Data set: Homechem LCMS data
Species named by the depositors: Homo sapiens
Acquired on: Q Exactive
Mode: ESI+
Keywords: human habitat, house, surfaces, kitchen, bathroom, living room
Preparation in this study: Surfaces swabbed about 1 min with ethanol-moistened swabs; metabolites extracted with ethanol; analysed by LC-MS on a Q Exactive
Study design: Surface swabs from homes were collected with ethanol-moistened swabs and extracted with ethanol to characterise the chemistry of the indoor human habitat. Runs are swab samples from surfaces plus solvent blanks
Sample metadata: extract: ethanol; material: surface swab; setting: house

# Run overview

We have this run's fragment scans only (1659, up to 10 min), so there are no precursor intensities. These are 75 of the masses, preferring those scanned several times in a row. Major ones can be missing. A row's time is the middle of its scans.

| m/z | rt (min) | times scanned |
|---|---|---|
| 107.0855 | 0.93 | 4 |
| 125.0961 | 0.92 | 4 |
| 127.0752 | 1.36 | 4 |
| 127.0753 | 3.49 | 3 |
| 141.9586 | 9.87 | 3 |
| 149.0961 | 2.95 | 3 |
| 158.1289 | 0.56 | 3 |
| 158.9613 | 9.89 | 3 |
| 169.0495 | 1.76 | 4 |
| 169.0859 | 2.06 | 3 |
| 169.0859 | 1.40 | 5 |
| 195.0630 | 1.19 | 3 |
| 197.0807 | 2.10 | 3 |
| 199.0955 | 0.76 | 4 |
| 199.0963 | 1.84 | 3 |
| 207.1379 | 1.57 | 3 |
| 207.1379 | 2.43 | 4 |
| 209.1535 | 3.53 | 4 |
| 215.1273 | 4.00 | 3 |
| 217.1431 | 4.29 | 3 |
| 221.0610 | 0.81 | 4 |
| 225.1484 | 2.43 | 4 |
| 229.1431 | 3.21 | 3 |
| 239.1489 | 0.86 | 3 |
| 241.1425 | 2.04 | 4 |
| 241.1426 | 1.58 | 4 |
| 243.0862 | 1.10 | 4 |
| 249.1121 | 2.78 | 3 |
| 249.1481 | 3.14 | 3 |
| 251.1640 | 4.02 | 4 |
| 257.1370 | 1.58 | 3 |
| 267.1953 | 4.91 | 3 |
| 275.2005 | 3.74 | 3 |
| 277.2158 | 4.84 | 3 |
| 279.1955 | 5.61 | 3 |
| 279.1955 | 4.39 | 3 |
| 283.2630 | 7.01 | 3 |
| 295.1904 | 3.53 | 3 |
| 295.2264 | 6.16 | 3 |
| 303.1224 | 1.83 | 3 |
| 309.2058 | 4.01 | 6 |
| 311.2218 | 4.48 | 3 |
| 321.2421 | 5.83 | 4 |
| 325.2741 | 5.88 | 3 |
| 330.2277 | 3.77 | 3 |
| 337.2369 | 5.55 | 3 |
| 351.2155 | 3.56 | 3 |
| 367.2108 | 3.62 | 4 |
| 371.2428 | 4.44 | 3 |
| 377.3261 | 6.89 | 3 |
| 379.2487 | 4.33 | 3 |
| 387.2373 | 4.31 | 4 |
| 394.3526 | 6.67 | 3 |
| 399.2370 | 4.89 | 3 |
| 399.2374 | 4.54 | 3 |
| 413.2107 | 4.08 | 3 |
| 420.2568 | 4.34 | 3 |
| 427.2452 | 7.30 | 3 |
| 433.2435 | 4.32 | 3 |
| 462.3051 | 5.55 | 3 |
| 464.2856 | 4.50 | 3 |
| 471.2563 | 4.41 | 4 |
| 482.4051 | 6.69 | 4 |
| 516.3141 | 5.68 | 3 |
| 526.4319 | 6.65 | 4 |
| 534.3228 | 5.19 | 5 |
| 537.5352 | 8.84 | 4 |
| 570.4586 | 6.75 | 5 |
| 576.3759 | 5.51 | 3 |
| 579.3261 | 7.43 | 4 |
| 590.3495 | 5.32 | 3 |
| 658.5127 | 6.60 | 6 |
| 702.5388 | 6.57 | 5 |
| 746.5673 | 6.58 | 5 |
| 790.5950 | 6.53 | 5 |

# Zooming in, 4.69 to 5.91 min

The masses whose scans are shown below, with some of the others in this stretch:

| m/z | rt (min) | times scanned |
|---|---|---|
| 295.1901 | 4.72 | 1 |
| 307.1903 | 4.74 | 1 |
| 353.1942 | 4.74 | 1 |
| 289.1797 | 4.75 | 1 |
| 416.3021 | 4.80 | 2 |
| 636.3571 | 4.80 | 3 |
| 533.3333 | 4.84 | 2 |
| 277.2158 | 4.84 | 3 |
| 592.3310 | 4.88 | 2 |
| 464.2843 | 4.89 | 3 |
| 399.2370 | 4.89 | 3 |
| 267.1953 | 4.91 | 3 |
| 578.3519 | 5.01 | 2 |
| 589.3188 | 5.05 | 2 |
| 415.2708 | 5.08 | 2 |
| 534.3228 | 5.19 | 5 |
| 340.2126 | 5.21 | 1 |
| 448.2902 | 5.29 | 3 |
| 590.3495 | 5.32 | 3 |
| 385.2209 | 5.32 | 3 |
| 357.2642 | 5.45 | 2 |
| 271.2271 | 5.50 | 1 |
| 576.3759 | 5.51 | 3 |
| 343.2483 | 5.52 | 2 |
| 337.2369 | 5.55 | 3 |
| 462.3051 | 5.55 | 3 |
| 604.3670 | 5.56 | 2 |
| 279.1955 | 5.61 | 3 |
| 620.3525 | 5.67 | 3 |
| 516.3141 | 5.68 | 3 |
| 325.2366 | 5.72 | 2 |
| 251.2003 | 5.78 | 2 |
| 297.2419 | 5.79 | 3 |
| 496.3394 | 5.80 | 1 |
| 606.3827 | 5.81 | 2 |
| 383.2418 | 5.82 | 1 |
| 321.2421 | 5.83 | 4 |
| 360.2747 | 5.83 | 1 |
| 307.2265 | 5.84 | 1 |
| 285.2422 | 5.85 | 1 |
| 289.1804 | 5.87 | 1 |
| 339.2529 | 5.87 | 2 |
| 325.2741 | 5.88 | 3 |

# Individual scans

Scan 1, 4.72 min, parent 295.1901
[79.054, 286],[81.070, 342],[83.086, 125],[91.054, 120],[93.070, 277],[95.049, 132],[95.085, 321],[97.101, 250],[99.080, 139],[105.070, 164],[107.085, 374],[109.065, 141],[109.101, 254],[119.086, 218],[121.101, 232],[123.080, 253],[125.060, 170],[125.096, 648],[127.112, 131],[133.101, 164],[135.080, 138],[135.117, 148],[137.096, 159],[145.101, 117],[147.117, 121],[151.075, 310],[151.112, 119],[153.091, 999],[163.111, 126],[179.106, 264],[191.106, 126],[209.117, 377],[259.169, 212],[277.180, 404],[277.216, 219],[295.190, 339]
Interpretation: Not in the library, but it fragments like Walleminone (C=C1CC(O)C(O)C(C)C(=O)CC2C1CC2(C)C) offset by +42.0106 = +C2H2O. (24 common, 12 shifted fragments) That gives C17H26O4 ([M+H]+). The link is tentative.
Assigned peaks: 295.190: precursor | 277.180: C17H25O3+ (loss of H2O) | 259.169: C17H23O2+ (loss of 2 H2O) | 209.117: C12H17O3+ (loss of C5H10O) | 191.106: C12H15O2+ | 179.106: C11H15O2+ | 163.111: C11H15O+ | 153.091: C9H13O2+ | 151.112: C10H15O+ | 151.075: C9H11O2+ | 147.117: C11H15+ | 145.101: C11H13+ | 137.096: C9H13O+ | 135.117: C10H15+ | 125.060: C7H9O2+ | 119.086: C9H11+ | 109.101: C8H13+ | 109.065: C7H9O+ | 107.085: C8H11+ | 105.070: C8H9+ | 99.080: C6H11O+ | 95.085: C7H11+ | 95.049: C6H7O+ | 93.070: C7H9+ | 91.054: C7H7+ | 83.086: C6H11+ | 81.070: C6H9+

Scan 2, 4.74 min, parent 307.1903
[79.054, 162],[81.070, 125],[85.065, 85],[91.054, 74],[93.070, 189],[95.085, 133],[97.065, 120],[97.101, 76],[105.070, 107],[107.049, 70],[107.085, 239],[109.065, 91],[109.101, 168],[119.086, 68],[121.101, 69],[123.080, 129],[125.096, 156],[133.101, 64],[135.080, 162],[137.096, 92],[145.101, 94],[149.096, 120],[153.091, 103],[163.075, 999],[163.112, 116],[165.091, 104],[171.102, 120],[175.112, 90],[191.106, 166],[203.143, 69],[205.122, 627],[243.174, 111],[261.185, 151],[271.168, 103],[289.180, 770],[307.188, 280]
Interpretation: Tentatively the lipid FA 18:5;O2 (C18H26O4, [M+H]+). Confidence 0.66.
Assigned peaks: 307.188: precursor | 289.180: C18H25O3+ (loss of H2O) | 271.168: C18H23O2+ (loss of 2 H2O) | 261.185: C17H25O2+ (loss of CH2O2) | 243.174: C17H23O+ (loss of CH2O2 + H2O) | 205.122: C13H17O2+ | 203.143: C14H19O+ | 191.106: C12H15O2+ | 175.112: C12H15O+ | 171.102: C9H15O3+ | 165.091: C10H13O2+ | 163.112: C11H15O+ | 163.075: C10H11O2+ | 153.091: C9H13O2+ | 149.096: C10H13O+ | 145.101: C11H13+ | 137.096: C9H13O+ | 119.086: C9H11+ | 109.101: C8H13+ | 109.065: C7H9O+ | 107.085: C8H11+ | 107.049: C7H7O+ | 105.070: C8H9+ | 97.101: C7H13+ | 97.065: C6H9O+ | 95.085: C7H11+ | 93.070: C7H9+ | 91.054: C7H7+ | 85.065: C5H9O+ | 81.070: C6H9+ | 79.054: C6H7+

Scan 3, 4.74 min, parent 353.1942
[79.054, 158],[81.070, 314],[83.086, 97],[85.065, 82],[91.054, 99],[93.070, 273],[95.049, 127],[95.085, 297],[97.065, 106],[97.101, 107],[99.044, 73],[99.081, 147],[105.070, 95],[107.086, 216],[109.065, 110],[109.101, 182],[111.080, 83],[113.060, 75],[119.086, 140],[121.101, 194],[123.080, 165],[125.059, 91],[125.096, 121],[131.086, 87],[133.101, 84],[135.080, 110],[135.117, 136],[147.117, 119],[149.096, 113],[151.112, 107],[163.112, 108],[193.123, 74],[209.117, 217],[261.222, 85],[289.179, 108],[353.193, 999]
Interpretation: Ion C17H30NaO6+, likely [M+Na]+ of C17H30O6; structure open. This ion alone may not settle the call. Confidence 0.92.
Assigned peaks: 353.193: precursor | 209.117: C12H17O3+ | 193.123: C12H17O2+ | 163.112: C11H15O+ | 151.112: C10H15O+ | 149.096: C10H13O+ | 147.117: C11H15+ | 135.117: C10H15+ | 131.086: C10H11+ | 125.059: C7H9O2+ | 119.086: C9H11+ | 113.060: C6H9O2+ | 111.080: C7H11O+ | 109.101: C8H13+ | 109.065: C7H9O+ | 107.086: C8H11+ | 105.070: C8H9+ | 99.081: C6H11O+ | 99.044: C5H7O2+ | 97.101: C7H13+ | 97.065: C6H9O+ | 95.085: C7H11+ | 95.049: C6H7O+ | 93.070: C7H9+ | 91.054: C7H7+ | 85.065: C5H9O+ | 83.086: C6H11+ | 81.070: C6H9+ | 79.054: C6H7+

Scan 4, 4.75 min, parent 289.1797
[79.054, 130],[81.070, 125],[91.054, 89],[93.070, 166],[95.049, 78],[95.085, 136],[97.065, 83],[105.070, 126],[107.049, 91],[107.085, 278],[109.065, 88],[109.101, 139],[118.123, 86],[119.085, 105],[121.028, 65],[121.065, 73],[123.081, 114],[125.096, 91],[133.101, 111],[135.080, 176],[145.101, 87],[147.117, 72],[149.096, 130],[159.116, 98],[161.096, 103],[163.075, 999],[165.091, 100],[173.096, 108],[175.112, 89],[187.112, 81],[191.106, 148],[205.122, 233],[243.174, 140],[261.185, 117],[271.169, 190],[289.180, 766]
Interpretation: Comes out with scan 2, and together they fit one molecule, C18H26O4, as [M+H]+ there and [M+H-H2O]+ here. So this ion is probably C18H25O3+.
Assigned peaks: 289.180: precursor | 271.169: C18H23O2+ (loss of H2O) | 261.185: C17H25O2+ (loss of CO) | 243.174: C17H23O+ (loss of CH2O2) | 205.122: C13H17O2+ (loss of C5H8O) | 191.106: C12H15O2+ (loss of C6H10O) | 187.112: C13H15O+ | 175.112: C12H15O+ | 173.096: C12H13O+ | 165.091: C10H13O2+ | 163.075: C10H11O2+ | 161.096: C11H13O+ | 159.116: C12H15+ | 149.096: C10H13O+ | 147.117: C11H15+ | 145.101: C11H13+ | 119.085: C9H11+ | 109.101: C8H13+ | 109.065: C7H9O+ | 107.085: C8H11+ | 107.049: C7H7O+ | 105.070: C8H9+ | 95.085: C7H11+ | 93.070: C7H9+ | 91.054: C7H7+ | 81.070: C6H9+ | 79.054: C6H7+

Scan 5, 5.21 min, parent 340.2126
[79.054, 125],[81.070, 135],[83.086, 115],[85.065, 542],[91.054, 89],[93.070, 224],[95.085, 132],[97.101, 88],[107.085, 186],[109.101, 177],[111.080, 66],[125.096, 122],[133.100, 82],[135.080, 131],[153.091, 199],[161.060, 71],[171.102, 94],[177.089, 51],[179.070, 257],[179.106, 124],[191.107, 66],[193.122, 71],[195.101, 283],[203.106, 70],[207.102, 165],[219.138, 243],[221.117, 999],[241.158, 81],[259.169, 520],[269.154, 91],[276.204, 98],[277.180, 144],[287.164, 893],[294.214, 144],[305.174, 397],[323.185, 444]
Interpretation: Ion C18H30NO5+, likely [M+NH4]+ of C18H26O5; structure open. Confidence 0.94.
Assigned peaks: 323.185: C18H27O5+ (loss of NH3) | 305.174: C18H25O4+ (loss of H2O + NH3) | 287.164: C18H23O3+ (loss of 2 H2O + NH3) | 277.180: C17H25O3+ (loss of CH5NO2) | 269.154: C18H21O2+ | 259.169: C17H23O2+ | 241.158: C17H21O+ | 221.117: C13H17O3+ | 219.138: C14H19O2+ | 207.102: C12H15O3+ | 195.101: C11H15O3+ | 193.122: C12H17O2+ | 191.107: C12H15O2+ | 179.106: C11H15O2+ | 179.070: C10H11O3+ | 171.102: C9H15O3+ | 161.060: C10H9O2+ | 153.091: C9H13O2+ | 111.080: C7H11O+ | 109.101: C8H13+ | 107.085: C8H11+ | 97.101: C7H13+ | 95.085: C7H11+ | 93.070: C7H9+ | 91.054: C7H7+ | 85.065: C5H9O+ | 83.086: C6H11+ | 81.070: C6H9+ | 79.054: C6H7+

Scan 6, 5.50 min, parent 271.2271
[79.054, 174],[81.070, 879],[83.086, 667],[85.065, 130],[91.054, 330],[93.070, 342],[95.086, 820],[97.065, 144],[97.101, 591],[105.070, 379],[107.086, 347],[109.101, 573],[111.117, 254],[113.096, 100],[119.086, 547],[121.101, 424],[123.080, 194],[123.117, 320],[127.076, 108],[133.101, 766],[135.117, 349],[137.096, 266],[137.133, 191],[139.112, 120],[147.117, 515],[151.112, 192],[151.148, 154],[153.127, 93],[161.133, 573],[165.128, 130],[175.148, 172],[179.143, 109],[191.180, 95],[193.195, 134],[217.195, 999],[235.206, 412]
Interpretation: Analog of 12-Hydroxy lauric acid (O=C(O)CCCCCCCCCCCO); mass difference +54.0470, +C4H6. (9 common, 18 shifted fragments) So [M+H]+ of C16H30O3. The scaffold is a hypothesis.
Assigned peaks: 235.206: C16H27O+ (loss of 2 H2O) | 217.195: C16H25+ (loss of 3 H2O) | 193.195: C14H25+ (loss of C2H6O3) | 175.148: C13H19+ | 153.127: C10H17O+ | 151.148: C11H19+ | 147.117: C11H15+ | 139.112: C9H15O+ | 137.133: C10H17+ | 137.096: C9H13O+ | 135.117: C10H15+ | 123.117: C9H15+ | 113.096: C7H13O+ | 111.117: C8H15+ | 109.101: C8H13+ | 107.086: C8H11+ | 97.101: C7H13+ | 97.065: C6H9O+ | 95.086: C7H11+ | 93.070: C7H9+ | 85.065: C5H9O+ | 83.086: C6H11+ | 81.070: C6H9+ | 79.054: C6H7+

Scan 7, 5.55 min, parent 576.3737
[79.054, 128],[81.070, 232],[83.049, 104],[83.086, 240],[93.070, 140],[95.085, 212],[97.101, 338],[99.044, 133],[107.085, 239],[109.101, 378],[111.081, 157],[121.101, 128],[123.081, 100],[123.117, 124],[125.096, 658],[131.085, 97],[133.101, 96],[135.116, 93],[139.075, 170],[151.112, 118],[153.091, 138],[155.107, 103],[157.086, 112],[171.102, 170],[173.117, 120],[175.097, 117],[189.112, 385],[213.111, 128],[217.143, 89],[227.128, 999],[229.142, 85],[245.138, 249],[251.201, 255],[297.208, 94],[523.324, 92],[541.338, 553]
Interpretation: Ion C29H54NO10+, likely [M+NH4]+ of C29H50O10; structure open. Confidence 0.91.
Assigned peaks: 541.338: C29H49O9+ (loss of H2O + NH3) | 523.324: C29H47O8+ (loss of 2 H2O + NH3) | 251.201: C16H27O2+ | 245.138: C12H21O5+ | 227.128: C12H19O4+ | 217.143: C11H21O4+ | 213.111: C11H17O4+ | 189.112: C9H17O4+ | 175.097: C8H15O4+ | 173.117: C9H17O3+ | 171.102: C9H15O3+ | 157.086: C8H13O3+ | 155.107: C9H15O2+ | 153.091: C9H13O2+ | 151.112: C10H15O+ | 139.075: C8H11O2+ | 135.116: C10H15+ | 131.085: C10H11+ | 123.117: C9H15+ | 111.081: C7H11O+ | 109.101: C8H13+ | 107.085: C8H11+ | 99.044: C5H7O2+ | 97.101: C7H13+ | 95.085: C7H11+ | 93.070: C7H9+ | 83.086: C6H11+ | 83.049: C5H7O+ | 81.070: C6H9+ | 79.054: C6H7+

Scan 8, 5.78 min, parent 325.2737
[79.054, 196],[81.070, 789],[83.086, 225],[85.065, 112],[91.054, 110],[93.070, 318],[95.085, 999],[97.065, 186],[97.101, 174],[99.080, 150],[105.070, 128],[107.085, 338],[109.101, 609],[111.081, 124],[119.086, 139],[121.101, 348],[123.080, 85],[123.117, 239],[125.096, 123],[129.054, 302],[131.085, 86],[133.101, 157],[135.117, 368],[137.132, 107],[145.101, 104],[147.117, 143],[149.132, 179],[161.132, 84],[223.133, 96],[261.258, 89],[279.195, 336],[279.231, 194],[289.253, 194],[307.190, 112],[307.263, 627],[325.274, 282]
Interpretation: Level 3: related to FA 20:2, with +O (+15.9949 Da). 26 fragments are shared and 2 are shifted. Formula C20H36O3, [M+H]+. Probably an extra oxygen (hydroxylated or oxidized form); the site is not known. Treat the relationship as a lead only.
Assigned peaks: 325.274: precursor | 307.263: C20H35O2+ (loss of H2O) | 289.253: C20H33O+ (loss of 2 H2O) | 161.132: C12H17+ | 149.132: C11H17+ | 147.117: C11H15+ | 137.132: C10H17+ | 135.117: C10H15+ | 123.117: C9H15+ | 119.086: C9H11+ | 111.081: C7H11O+ | 109.101: C8H13+ | 107.085: C8H11+ | 105.070: C8H9+ | 99.080: C6H11O+ | 97.101: C7H13+ | 97.065: C6H9O+ | 95.085: C7H11+ | 93.070: C7H9+ | 91.054: C7H7+ | 85.065: C5H9O+ | 83.086: C6H11+ | 81.070: C6H9+ | 79.054: C6H7+

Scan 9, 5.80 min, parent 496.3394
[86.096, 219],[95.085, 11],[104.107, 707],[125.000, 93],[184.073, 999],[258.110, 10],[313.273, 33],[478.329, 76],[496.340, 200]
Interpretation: [M+H]+ of LPC 16:0, C24H50NO7P (rule-based lipid annotation).
Assigned peaks: 496.340: precursor | 478.329: C24H49NO6P+ (loss of H2O) | 184.073: C5H15NO4P+ | 125.000: C2H6O4P+ | 104.107: C5H14NO+ | 86.096: C5H12N+

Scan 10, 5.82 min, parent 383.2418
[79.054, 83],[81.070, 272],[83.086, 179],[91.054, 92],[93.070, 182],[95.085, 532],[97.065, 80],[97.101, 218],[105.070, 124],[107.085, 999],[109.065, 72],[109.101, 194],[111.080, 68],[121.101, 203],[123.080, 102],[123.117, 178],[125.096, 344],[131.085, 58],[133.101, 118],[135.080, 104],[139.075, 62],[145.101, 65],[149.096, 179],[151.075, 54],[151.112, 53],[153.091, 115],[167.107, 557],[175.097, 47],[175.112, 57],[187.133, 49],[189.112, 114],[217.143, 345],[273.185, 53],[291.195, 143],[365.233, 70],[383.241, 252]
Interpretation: Ion formula probably C21H35O6+. This ion alone may not settle the call. Confidence 0.69.
Assigned peaks: 383.241: precursor | 365.233: C21H33O5+ (loss of H2O) | 291.195: C18H27O3+ (loss of C3H8O3) | 273.185: C18H25O2+ | 217.143: C11H21O4+ | 189.112: C9H17O4+ | 187.133: C10H19O3+ | 175.112: C12H15O+ | 175.097: C8H15O4+ | 167.107: C10H15O2+ | 153.091: C9H13O2+ | 151.112: C10H15O+ | 151.075: C9H11O2+ | 149.096: C10H13O+ | 145.101: C11H13+ | 139.075: C8H11O2+ | 131.085: C10H11+ | 123.117: C9H15+ | 111.080: C7H11O+ | 109.101: C8H13+ | 109.065: C7H9O+ | 107.085: C8H11+ | 105.070: C8H9+ | 97.101: C7H13+ | 97.065: C6H9O+ | 95.085: C7H11+ | 93.070: C7H9+ | 91.054: C7H7+ | 83.086: C6H11+ | 81.070: C6H9+ | 79.054: C6H7+

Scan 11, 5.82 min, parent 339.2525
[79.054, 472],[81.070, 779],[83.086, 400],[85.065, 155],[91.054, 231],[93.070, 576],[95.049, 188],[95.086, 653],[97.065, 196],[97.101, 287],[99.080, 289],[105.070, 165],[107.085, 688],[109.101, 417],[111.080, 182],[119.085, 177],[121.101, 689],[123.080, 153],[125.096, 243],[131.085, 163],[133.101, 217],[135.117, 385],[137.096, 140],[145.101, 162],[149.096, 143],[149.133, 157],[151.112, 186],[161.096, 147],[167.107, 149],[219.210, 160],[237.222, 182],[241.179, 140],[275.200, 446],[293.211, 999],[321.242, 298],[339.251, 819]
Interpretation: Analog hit: FA 18:2;O3 | [M+H-H2O]+ | delta +28.0313 | +C2H4. (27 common, 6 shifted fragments) Ion formula C20H35O4+. Treat the relationship as a lead only.
Assigned peaks: 339.251: precursor | 321.242: C20H33O3+ (loss of H2O) | 293.211: C18H29O3+ (loss of C2H6O) | 275.200: C18H27O2+ | 151.112: C10H15O+ | 149.133: C11H17+ | 149.096: C10H13O+ | 145.101: C11H13+ | 137.096: C9H13O+ | 135.117: C10H15+ | 131.085: C10H11+ | 119.085: C9H11+ | 111.080: C7H11O+ | 109.101: C8H13+ | 107.085: C8H11+ | 105.070: C8H9+ | 97.101: C7H13+ | 97.065: C6H9O+ | 95.086: C7H11+ | 95.049: C6H7O+ | 93.070: C7H9+ | 91.054: C7H7+ | 83.086: C6H11+ | 81.070: C6H9+ | 79.054: C6H7+

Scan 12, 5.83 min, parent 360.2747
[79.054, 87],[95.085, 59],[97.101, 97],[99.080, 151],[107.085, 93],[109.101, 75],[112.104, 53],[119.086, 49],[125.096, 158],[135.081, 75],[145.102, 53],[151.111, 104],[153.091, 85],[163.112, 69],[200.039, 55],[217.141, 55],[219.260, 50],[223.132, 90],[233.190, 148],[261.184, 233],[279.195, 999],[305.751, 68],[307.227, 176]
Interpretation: Ion C19H38NO5+, likely [M+NH4]+ of C19H34O5; structure open. Confidence 0.97.
Assigned peaks: 307.227: C19H31O3+ (loss of 2 H2O + NH3) | 279.195: C17H27O3+ | 261.184: C17H25O2+ | 233.190: C16H25O+ | 163.112: C11H15O+ | 153.091: C9H13O2+ | 151.111: C10H15O+ | 145.102: C11H13+ | 119.086: C9H11+ | 109.101: C8H13+ | 107.085: C8H11+ | 99.080: C6H11O+ | 97.101: C7H13+ | 95.085: C7H11+ | 79.054: C6H7+

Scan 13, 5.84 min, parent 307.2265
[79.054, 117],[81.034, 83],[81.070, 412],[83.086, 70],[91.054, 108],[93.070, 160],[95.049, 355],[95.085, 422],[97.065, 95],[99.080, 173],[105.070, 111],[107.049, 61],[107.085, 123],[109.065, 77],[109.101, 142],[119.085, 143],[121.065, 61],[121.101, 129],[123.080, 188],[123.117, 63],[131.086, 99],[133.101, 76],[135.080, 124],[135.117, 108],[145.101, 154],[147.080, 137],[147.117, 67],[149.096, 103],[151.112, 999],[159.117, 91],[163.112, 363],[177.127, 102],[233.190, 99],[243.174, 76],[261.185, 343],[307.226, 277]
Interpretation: Elutes with scan 12, and together they fit one molecule, C19H34O5, as [M+NH4]+ there and [M+H-2H2O]+ here. The ion is then C19H31O3+.
Assigned peaks: 307.226: precursor | 177.127: C12H17O+ | 163.112: C11H15O+ | 159.117: C12H15+ | 151.112: C10H15O+ | 149.096: C10H13O+ | 147.117: C11H15+ | 147.080: C10H11O+ | 145.101: C11H13+ | 135.117: C10H15+ | 131.086: C10H11+ | 123.117: C9H15+ | 121.065: C8H9O+ | 119.085: C9H11+ | 109.101: C8H13+ | 109.065: C7H9O+ | 107.085: C8H11+ | 107.049: C7H7O+ | 105.070: C8H9+ | 99.080: C6H11O+ | 97.065: C6H9O+ | 95.085: C7H11+ | 95.049: C6H7O+ | 93.070: C7H9+ | 91.054: C7H7+ | 83.086: C6H11+ | 81.070: C6H9+ | 81.034: C5H5O+ | 79.054: C6H7+

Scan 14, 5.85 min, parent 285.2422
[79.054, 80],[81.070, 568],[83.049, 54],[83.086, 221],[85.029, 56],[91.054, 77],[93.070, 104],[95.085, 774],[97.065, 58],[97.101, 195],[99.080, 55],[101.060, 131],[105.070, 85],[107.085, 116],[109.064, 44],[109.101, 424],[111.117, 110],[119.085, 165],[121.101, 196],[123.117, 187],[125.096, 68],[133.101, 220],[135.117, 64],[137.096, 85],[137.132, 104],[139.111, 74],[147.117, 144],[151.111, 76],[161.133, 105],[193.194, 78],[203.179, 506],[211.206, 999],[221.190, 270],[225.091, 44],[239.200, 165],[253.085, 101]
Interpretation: Ion C17H33O3+, likely [M+H]+ of C17H32O3; structure open. Confidence 0.75.
Assigned peaks: 239.200: C15H27O2+ (loss of C2H6O) | 221.190: C15H25O+ | 211.206: C14H27O+ (loss of C3H6O2) | 203.179: C15H23+ | 193.194: C14H25+ (loss of C3H8O3) | 151.111: C10H15O+ | 147.117: C11H15+ | 139.111: C9H15O+ | 137.132: C10H17+ | 137.096: C9H13O+ | 135.117: C10H15+ | 123.117: C9H15+ | 119.085: C9H11+ | 111.117: C8H15+ | 109.101: C8H13+ | 109.064: C7H9O+ | 107.085: C8H11+ | 105.070: C8H9+ | 101.060: C5H9O2+ | 99.080: C6H11O+ | 97.101: C7H13+ | 97.065: C6H9O+ | 95.085: C7H11+ | 93.070: C7H9+ | 91.054: C7H7+ | 85.029: C4H5O2+ | 83.086: C6H11+ | 83.049: C5H7O+ | 81.070: C6H9+ | 79.054: C6H7+

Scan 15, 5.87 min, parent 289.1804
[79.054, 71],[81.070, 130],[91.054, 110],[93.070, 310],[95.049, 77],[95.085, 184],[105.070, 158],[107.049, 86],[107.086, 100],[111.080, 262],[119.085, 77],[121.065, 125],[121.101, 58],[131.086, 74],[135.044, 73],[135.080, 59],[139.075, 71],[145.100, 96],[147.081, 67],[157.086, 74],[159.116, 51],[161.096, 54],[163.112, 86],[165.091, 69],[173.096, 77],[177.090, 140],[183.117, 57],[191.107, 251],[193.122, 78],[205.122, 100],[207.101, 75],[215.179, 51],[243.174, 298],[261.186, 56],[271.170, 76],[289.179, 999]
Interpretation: Ion formula C18H25O3+; adduct and structure open. Confidence 1.00.
Assigned peaks: 289.179: precursor | 271.170: C18H23O2+ (loss of H2O) | 243.174: C17H23O+ (loss of CH2O2) | 215.179: C16H23+ (loss of C2H2O3) | 207.101: C12H15O3+ (loss of C6H10) | 205.122: C13H17O2+ (loss of C5H8O) | 193.122: C12H17O2+ (loss of C6H8O) | 191.107: C12H15O2+ (loss of C6H10O) | 183.117: C14H15+ | 177.090: C11H13O2+ | 173.096: C12H13O+ | 165.091: C10H13O2+ | 163.112: C11H15O+ | 161.096: C11H13O+ | 159.116: C12H15+ | 157.086: C8H13O3+ | 147.081: C10H11O+ | 145.100: C11H13+ | 139.075: C8H11O2+ | 135.044: C8H7O2+ | 131.086: C10H11+ | 121.065: C8H9O+ | 119.085: C9H11+ | 111.080: C7H11O+ | 107.086: C8H11+ | 107.049: C7H7O+ | 105.070: C8H9+ | 95.085: C7H11+ | 95.049: C6H7O+ | 93.070: C7H9+ | 91.054: C7H7+ | 81.070: C6H9+ | 79.054: C6H7+

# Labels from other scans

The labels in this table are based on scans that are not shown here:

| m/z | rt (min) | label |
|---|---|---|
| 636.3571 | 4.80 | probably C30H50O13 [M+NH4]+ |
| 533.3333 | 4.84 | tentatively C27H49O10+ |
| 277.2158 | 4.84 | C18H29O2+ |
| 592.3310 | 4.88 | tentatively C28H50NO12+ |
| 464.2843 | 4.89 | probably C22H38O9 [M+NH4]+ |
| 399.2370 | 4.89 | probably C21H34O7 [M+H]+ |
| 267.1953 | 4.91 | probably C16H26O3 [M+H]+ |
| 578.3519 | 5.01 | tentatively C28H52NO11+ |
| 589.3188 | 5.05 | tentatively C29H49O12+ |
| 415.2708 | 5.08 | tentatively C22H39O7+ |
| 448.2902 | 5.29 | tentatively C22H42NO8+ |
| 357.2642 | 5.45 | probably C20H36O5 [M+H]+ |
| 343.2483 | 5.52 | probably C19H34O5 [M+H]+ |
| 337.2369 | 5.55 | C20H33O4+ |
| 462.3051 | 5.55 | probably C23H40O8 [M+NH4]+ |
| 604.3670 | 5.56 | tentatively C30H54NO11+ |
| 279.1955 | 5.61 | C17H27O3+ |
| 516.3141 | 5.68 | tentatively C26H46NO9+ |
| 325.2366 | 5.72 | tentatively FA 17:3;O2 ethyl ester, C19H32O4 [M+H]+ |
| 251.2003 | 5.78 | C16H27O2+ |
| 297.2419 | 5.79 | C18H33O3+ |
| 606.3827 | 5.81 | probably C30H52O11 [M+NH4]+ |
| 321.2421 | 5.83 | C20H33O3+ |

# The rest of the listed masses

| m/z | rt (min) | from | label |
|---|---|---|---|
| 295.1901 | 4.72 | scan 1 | probably C17H26O4 [M+H]+ |
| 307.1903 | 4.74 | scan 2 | tentatively FA 18:5;O2, C18H26O4 [M+H]+ |
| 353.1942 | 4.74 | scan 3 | probably C17H30O6 [M+Na]+ |
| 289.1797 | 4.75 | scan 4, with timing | probably [M+H-H2O]+ of the molecule that gives 307.1903 (tentatively FA 18:5;O2) |
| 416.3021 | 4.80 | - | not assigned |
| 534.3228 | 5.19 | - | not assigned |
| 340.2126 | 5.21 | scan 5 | probably C18H26O5 [M+NH4]+ |
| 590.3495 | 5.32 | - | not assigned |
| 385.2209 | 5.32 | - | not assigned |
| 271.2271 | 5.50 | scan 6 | probably C16H30O3 [M+H]+ |
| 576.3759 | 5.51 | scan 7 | probably C29H50O10 [M+NH4]+ |
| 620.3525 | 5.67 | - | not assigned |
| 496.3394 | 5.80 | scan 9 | LPC 16:0, C24H50NO7P [M+H]+ |
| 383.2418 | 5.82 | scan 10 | tentatively C21H35O6+ |
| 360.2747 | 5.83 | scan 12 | probably C19H34O5 [M+NH4]+ |
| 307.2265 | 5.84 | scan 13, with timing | probably [M+H-2H2O]+ of the molecule that gives 360.2747 (C19H34O5) |
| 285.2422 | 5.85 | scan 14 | probably C17H32O3 [M+H]+ |
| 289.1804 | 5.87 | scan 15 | C18H25O3+ |
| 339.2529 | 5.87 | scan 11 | C20H35O4+ |
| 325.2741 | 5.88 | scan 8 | probably C20H36O3 [M+H]+ |

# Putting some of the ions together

- At 4.74 min, 2 masses probably come from one molecule, tentatively FA 18:5;O2 (C18H26O4): 307.1903 [M+H]+ and 289.1797 [M+H-H2O]+.
- At 5.83 min, 2 masses probably come from one molecule, C19H34O5: 360.2747 [M+NH4]+ and 307.2265 [M+H-2H2O]+.